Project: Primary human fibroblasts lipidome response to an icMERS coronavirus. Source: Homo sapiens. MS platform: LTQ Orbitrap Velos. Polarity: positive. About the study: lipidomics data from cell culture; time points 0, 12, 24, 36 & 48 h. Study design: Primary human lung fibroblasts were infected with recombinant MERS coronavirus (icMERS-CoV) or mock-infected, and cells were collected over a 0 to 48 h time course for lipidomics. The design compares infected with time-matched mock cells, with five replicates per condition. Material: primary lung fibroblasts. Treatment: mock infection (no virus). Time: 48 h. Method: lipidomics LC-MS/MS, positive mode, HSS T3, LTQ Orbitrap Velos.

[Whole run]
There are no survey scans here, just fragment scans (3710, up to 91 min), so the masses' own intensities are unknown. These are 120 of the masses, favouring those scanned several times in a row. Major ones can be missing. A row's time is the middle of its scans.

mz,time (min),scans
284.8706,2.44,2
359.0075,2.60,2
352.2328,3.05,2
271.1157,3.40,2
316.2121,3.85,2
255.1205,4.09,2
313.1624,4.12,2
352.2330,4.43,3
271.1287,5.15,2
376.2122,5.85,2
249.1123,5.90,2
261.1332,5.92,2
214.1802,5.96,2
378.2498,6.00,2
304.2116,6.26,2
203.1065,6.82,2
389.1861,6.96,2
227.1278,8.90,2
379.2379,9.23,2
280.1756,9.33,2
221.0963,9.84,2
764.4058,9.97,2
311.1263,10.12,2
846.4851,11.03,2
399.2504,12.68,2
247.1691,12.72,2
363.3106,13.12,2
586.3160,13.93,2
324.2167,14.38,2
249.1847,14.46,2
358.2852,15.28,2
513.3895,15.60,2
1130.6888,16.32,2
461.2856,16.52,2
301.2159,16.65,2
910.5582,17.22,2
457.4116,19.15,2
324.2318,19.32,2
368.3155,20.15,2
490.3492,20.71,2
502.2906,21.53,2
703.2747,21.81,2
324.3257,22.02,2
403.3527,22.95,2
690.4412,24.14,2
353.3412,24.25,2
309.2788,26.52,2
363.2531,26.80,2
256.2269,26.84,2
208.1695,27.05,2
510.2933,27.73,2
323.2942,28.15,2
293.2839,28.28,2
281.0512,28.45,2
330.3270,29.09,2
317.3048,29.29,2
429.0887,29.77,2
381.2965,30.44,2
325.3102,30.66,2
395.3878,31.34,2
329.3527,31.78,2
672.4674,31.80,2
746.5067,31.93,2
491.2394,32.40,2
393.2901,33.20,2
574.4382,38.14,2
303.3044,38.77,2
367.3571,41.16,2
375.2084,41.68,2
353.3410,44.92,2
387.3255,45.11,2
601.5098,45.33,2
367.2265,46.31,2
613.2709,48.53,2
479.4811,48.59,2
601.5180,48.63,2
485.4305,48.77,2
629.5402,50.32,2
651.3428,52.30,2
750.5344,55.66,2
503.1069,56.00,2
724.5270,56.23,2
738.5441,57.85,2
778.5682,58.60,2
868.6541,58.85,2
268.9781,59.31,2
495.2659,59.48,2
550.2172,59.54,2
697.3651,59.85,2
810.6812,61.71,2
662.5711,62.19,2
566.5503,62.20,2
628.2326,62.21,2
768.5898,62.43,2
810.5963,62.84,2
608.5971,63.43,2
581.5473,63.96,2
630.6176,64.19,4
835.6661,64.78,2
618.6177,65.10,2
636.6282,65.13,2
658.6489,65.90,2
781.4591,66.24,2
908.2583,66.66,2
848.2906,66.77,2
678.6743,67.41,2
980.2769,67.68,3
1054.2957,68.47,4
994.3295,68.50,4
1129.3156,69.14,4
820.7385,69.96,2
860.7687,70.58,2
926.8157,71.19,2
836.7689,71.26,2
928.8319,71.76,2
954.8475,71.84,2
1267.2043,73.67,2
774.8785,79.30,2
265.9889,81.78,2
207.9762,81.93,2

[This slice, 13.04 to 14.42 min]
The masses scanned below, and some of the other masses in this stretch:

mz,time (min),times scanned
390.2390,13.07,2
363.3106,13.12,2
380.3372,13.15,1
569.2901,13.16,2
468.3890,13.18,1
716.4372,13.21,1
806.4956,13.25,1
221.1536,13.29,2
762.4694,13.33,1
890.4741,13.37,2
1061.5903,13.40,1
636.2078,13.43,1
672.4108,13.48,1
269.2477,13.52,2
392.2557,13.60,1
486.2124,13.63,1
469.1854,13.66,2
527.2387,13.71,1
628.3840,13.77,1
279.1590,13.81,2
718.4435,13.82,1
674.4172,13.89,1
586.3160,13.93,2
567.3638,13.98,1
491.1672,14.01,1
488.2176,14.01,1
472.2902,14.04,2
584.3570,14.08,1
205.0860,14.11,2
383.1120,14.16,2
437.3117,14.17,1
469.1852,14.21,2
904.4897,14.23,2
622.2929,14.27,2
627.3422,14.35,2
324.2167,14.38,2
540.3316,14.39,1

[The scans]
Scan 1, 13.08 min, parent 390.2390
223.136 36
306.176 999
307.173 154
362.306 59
The ion is C21H32N3O4+. This scan alone may not settle the call. Some main peaks are unassigned, so the spectrum may be mixed.

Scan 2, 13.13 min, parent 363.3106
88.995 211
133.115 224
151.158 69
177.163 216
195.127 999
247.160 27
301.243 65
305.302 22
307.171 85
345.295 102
The ion is C20H43O5+. This scan alone may not settle the call. Some main peaks are unassigned, so the spectrum may be mixed.

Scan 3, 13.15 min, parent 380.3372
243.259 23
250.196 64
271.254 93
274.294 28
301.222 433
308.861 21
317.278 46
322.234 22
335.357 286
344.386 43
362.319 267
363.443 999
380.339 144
Ion formula probably C20H46NO5+. This ion alone may not settle the call. Some main peaks are unassigned, so the spectrum may be mixed.

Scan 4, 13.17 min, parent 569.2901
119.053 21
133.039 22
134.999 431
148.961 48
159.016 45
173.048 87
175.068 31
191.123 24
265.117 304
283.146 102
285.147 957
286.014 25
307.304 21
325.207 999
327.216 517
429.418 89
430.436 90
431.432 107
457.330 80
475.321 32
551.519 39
Ion formula probably C36H41O6+. This scan alone may not settle the call. Some main peaks are unassigned, so the spectrum may be mixed.

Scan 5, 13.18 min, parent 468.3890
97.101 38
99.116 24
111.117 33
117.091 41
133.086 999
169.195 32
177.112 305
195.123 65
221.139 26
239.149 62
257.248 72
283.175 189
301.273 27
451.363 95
Fragments: 451.363 C24H51O7+, 283.175 C12H27O7+, 257.248 C16H33O2+, 195.123 C8H19O5+. [M+NH4]+ of C24H50O7; a weak lead is Hexaethylene glycol monododecyl ether, CCCCCCCCCCCCOCCOCCOCCOCCOCCOCCO or something close to it. (p = 0.52). Class: Organooxygen compounds.
Possible structures for C24H50O7 [M+NH4]+ (probability):
Hexaethylene glycol monododecyl ether, CCCCCCCCCCCCOCCOCCOCCOCCOCCOCCO (34%)
none of these (66%)

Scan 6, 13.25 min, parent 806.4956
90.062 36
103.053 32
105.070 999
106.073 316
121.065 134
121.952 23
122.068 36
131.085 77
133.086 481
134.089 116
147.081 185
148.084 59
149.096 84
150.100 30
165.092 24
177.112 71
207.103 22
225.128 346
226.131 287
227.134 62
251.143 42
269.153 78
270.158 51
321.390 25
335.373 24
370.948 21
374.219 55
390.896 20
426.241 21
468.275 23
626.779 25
Low-mass fragments fit 149.096 C10H13O+, 133.086 C6H13O3+, 131.085 C10H11+, 121.065 C8H9O+, 105.070 C8H9+. Often a marker: 133.086 (polyethylene glycol unit); isomers are possible.

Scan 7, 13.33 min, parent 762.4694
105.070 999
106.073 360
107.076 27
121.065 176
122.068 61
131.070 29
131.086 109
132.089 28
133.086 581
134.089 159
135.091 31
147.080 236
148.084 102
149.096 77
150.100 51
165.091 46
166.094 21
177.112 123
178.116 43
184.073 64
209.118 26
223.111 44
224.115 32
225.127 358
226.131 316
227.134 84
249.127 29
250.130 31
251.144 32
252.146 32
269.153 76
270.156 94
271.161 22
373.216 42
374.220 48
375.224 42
Low-mass fragments fit 149.096 C10H13O+, 133.086 C6H13O3+, 131.086 C10H11+, 121.065 C8H9O+, 105.070 C8H9+. Often a marker: 133.086 (polyethylene glycol unit); isomers are possible.

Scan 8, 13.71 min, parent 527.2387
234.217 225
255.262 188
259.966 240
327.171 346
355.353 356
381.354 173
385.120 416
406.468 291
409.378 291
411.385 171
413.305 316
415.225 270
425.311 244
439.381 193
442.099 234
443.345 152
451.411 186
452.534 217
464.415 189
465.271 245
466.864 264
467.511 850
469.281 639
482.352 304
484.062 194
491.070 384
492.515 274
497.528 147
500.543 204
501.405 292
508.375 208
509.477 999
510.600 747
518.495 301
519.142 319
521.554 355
Ion formula probably C28H35N2O8+. This ion alone may not settle the call. Some main peaks are unassigned, so the spectrum may be mixed.

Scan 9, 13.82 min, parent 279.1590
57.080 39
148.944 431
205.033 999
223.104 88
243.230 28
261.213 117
The ion is C16H23O4+. This scan alone may not settle the call. Some main peaks are unassigned, so the spectrum may be mixed.

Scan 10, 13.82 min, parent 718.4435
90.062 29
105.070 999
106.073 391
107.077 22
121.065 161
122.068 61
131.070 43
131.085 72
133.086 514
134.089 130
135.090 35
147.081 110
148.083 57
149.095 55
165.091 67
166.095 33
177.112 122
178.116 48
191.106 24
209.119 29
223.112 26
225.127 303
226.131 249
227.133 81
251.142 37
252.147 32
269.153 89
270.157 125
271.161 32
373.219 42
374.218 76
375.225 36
Low-mass fragments fit 133.086 C6H13O3+, 131.085 C10H11+, 121.065 C8H9O+, 105.070 C8H9+. Often a marker: 133.086 (polyethylene glycol unit); isomers are possible.

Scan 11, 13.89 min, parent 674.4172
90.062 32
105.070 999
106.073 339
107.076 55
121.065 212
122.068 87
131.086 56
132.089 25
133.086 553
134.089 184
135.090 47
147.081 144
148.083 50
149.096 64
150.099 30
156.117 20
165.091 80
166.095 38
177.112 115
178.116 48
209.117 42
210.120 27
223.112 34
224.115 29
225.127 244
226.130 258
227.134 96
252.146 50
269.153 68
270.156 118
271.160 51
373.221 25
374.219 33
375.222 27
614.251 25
Low-mass fragments fit 149.096 C10H13O+, 133.086 C6H13O3+, 131.086 C10H11+, 121.065 C8H9O+, 105.070 C8H9+. Often a marker: 133.086 (polyethylene glycol unit); isomers are possible.

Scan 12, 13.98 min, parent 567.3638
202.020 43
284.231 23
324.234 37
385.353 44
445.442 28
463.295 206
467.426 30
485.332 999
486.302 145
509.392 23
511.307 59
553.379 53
Ion formula probably C30H51N2O8+. This scan alone may not settle the call. (p = 0.73)

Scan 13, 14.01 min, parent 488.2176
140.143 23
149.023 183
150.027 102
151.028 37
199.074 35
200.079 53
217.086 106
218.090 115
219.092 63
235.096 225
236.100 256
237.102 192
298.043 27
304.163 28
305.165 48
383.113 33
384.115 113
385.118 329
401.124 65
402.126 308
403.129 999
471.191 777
Precursor loses NH3 to 471.191.

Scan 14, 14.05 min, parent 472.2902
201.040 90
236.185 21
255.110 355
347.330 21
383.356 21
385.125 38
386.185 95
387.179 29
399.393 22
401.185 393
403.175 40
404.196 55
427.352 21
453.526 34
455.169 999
Ion formula probably C24H42NO8+. This scan alone may not settle the call. Some main peaks are unassigned, so the spectrum may be mixed.

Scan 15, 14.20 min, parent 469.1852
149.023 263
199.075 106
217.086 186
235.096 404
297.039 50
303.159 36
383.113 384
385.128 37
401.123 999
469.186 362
Fragment formulas: 401.123 C21H21O8+, 235.096 C13H15O4+. Ion formula probably C26H29O8+. (p = 0.76)

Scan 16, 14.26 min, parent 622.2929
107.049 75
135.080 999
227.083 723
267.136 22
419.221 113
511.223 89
C36H45ClNO6+; most likely C36H41ClO6 as [M+NH4]+. No structure assigned. (p = 0.96). Class: Benzene and substituted derivatives.
Possible structures for C36H41ClO6 [M+NH4]+ (probability):
CC(C)(c1ccc(O)cc1)c1ccc(OCC(O)COc2ccc(C(C)(C)c3ccc(OCC(O)CCl)cc3)cc2)cc1 (in silico) (23%)
none of these (77%)

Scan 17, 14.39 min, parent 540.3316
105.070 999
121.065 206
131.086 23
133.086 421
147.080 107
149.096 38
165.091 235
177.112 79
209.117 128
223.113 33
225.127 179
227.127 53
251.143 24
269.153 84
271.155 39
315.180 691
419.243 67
Candidate ion formulas, none certain: C32H46NO6+ 0.85. Assuming C32H46NO6+: assigned ions: 315.180 C16H27O6+, 105.070 C8H9+.

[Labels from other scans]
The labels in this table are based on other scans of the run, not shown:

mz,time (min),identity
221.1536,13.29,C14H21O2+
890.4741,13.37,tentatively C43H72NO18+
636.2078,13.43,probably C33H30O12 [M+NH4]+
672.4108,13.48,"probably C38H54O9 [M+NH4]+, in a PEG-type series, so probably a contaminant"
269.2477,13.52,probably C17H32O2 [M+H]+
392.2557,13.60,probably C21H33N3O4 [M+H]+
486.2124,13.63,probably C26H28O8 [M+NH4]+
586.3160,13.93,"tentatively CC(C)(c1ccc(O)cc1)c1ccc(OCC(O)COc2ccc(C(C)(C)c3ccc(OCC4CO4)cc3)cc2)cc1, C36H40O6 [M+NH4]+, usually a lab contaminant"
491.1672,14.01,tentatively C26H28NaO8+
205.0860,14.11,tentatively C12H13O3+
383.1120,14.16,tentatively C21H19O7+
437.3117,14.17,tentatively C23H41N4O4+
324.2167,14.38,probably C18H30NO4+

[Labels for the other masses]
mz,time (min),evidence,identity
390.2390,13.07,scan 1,probably C21H32N3O4+ (the spectrum may be mixed)
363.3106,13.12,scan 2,probably C20H43O5+ (the spectrum may be mixed)
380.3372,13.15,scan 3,tentatively C20H46NO5+ (the spectrum may be mixed)
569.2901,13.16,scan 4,tentatively C36H41O6+ (the spectrum may be mixed)
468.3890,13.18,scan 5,"tentatively Hexaethylene glycol monododecyl ether or an isomer, C24H50O7 [M+NH4]+, usually a lab contaminant"
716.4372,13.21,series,"probably an ethoxylated polymer, in a series 44.026 Da apart in neutral mass"
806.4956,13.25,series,"probably an ethoxylated polymer, in a series 44.026 Da apart in neutral mass"
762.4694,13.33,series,"probably an ethoxylated polymer, in a series 44.026 Da apart in neutral mass"
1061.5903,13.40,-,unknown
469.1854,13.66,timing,probably [M+H]+ of the molecule that gives 486.2124 (C26H28O8)
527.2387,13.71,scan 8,tentatively C28H35N2O8+ (the spectrum may be mixed)
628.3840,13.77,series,"probably an ethoxylated polymer, in a series 44.026 Da apart in neutral mass"
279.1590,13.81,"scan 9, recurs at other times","probably C16H23O4+ (the spectrum may be mixed) (perhaps background, or a peak's tail)"
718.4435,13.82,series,"probably an ethoxylated polymer, in a series 44.026 Da apart in neutral mass"
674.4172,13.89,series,"probably an ethoxylated polymer, in a series 44.026 Da apart in neutral mass"
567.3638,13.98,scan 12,tentatively C30H51N2O8+
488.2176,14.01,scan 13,unknown
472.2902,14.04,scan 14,tentatively C24H42NO8+ (the spectrum may be mixed)
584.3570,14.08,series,"probably an ethoxylated polymer, in a series 44.026 Da apart in neutral mass"
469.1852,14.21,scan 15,tentatively C26H29O8+
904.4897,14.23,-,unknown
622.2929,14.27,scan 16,probably C36H41ClO6 [M+NH4]+
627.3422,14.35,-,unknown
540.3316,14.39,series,"probably an ethoxylated polymer, in a series 44.026 Da apart in neutral mass"

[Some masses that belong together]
- At 13.63 min, 2 masses probably come from one molecule, C26H28O8: 486.2124 [M+NH4]+ and 469.1854 [M+H]+.